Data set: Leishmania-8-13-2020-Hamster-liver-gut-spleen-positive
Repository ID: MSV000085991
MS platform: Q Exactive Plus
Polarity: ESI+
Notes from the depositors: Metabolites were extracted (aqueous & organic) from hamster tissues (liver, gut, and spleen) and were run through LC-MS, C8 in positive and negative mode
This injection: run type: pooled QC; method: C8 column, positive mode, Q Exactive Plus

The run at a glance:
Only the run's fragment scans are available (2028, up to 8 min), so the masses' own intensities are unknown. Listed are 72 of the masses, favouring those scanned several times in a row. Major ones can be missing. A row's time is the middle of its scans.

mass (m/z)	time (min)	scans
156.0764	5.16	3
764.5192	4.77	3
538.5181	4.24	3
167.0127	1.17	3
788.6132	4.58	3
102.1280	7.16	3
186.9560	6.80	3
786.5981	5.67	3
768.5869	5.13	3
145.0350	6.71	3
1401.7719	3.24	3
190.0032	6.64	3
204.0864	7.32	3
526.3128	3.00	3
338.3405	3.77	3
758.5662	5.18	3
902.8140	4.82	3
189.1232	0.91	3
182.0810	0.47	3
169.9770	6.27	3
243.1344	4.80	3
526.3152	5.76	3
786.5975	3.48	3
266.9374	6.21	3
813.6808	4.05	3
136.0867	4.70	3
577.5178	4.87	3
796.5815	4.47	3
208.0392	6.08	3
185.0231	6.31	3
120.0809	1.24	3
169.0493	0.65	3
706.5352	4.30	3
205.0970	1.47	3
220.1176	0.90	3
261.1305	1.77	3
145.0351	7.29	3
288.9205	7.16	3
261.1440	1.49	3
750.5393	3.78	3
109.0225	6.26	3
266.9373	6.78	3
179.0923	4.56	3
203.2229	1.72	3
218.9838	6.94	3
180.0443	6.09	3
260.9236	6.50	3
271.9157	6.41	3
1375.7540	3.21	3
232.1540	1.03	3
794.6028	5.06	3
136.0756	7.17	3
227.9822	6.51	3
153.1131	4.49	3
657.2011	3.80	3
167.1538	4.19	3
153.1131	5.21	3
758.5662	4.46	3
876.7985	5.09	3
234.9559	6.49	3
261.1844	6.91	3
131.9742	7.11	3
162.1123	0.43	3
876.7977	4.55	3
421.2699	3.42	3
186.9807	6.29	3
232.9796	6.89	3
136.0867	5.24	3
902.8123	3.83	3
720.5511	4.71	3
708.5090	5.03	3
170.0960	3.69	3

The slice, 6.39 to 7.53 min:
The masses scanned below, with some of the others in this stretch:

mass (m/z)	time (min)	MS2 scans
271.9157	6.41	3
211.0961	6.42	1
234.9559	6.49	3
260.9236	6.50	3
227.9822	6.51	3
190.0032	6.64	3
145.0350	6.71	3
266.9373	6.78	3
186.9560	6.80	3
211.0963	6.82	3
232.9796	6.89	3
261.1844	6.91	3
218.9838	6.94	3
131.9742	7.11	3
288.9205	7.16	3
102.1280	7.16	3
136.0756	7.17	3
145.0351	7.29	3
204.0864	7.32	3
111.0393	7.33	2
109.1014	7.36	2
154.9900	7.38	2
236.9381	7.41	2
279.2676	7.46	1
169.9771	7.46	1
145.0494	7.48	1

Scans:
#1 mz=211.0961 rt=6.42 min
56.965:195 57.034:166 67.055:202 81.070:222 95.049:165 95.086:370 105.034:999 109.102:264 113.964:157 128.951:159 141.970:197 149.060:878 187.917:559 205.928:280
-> The ion is C11H15O4+. Confidence 0.97.
Candidates for C11H14O4 [M+H]+, with the chance of each:
2-(2-Hydroxyethoxy)ethyl benzoate, O=C(OCCOCCO)c1ccccc1: 34%
not listed: 66%
Peak assignments:
149.060 C9H9O2+
109.102 C8H13+
105.034 C7H5O+
95.086 C7H11+
95.049 C6H7O+
81.070 C6H9+
67.055 C5H7+
57.034 C3H5O+

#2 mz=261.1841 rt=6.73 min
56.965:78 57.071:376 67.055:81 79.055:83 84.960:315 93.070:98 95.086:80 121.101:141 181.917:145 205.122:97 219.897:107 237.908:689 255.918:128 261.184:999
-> The ion is C17H25O2+. This scan alone may not settle the call.

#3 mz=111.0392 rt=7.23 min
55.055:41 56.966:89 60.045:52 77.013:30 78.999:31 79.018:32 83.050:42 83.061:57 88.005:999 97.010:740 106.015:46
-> Low-mass fragments fit 60.045 C2H6NO+.

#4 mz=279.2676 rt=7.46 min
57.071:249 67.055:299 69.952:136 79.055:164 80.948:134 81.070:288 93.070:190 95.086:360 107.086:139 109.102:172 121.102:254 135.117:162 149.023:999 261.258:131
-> The ion is C19H35O+. Confidence 0.98.
Peak assignments:
261.258 C19H33+
135.117 C10H15+
121.102 C9H13+
109.102 C8H13+
107.086 C8H11+
95.086 C7H11+
93.070 C7H9+
81.070 C6H9+
79.055 C6H7+
67.055 C5H7+
57.071 C4H9+

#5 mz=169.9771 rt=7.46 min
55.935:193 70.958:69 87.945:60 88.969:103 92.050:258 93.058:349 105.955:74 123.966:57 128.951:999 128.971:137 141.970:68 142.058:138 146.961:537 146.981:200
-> Likely inorganic or metal-containing ion. Confidence 0.80.

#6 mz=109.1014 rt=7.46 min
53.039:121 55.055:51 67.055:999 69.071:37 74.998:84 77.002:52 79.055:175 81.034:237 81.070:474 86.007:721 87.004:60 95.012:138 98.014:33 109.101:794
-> Tentative composition C8H13+. Confidence 0.63.
Peak assignments:
109.101 C8H13+ precursor
81.070 C6H9+
79.055 C6H7+
67.055 C5H7+
55.055 C4H7+
53.039 C4H5+

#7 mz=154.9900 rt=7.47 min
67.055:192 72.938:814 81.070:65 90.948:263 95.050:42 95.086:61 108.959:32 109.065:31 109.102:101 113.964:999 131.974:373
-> Likely inorganic or metal-containing ion. Confidence 0.80.

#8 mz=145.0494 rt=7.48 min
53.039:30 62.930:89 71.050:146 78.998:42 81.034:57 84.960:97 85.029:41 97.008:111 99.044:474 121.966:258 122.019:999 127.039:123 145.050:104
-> The ion is C6H9O4+. Much of the strong signal is not assigned to this ion.

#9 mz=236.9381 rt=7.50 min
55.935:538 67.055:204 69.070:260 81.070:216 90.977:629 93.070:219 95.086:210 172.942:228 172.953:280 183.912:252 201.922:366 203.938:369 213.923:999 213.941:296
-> Likely inorganic or metal-containing ion. This scan alone may not settle the call. Confidence 0.78.

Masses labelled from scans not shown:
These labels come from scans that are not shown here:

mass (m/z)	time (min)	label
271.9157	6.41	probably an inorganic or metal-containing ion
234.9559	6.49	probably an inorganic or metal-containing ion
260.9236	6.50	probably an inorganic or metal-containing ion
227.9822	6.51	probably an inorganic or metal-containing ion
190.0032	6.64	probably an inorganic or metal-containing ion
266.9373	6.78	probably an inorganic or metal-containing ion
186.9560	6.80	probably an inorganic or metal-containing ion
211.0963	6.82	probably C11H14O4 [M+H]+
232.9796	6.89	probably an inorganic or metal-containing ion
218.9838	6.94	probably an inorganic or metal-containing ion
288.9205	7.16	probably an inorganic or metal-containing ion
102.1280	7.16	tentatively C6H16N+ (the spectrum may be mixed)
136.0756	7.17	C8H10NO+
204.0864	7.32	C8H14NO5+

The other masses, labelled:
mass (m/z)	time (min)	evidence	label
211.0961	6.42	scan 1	C11H15O4+
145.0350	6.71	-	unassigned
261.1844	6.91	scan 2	probably C17H25O2+
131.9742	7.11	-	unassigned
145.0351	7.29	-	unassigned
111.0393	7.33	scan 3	unassigned
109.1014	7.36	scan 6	tentatively C8H13+
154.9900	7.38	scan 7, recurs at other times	probably an inorganic or metal-containing ion (perhaps background, or a peak's tail)
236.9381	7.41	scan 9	probably an inorganic or metal-containing ion
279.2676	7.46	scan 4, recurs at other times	C19H35O+ (perhaps background, or a peak's tail)
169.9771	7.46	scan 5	probably an inorganic or metal-containing ion
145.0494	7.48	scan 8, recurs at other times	probably C6H9O4+ (the spectrum may be mixed) (perhaps background, or a peak's tail)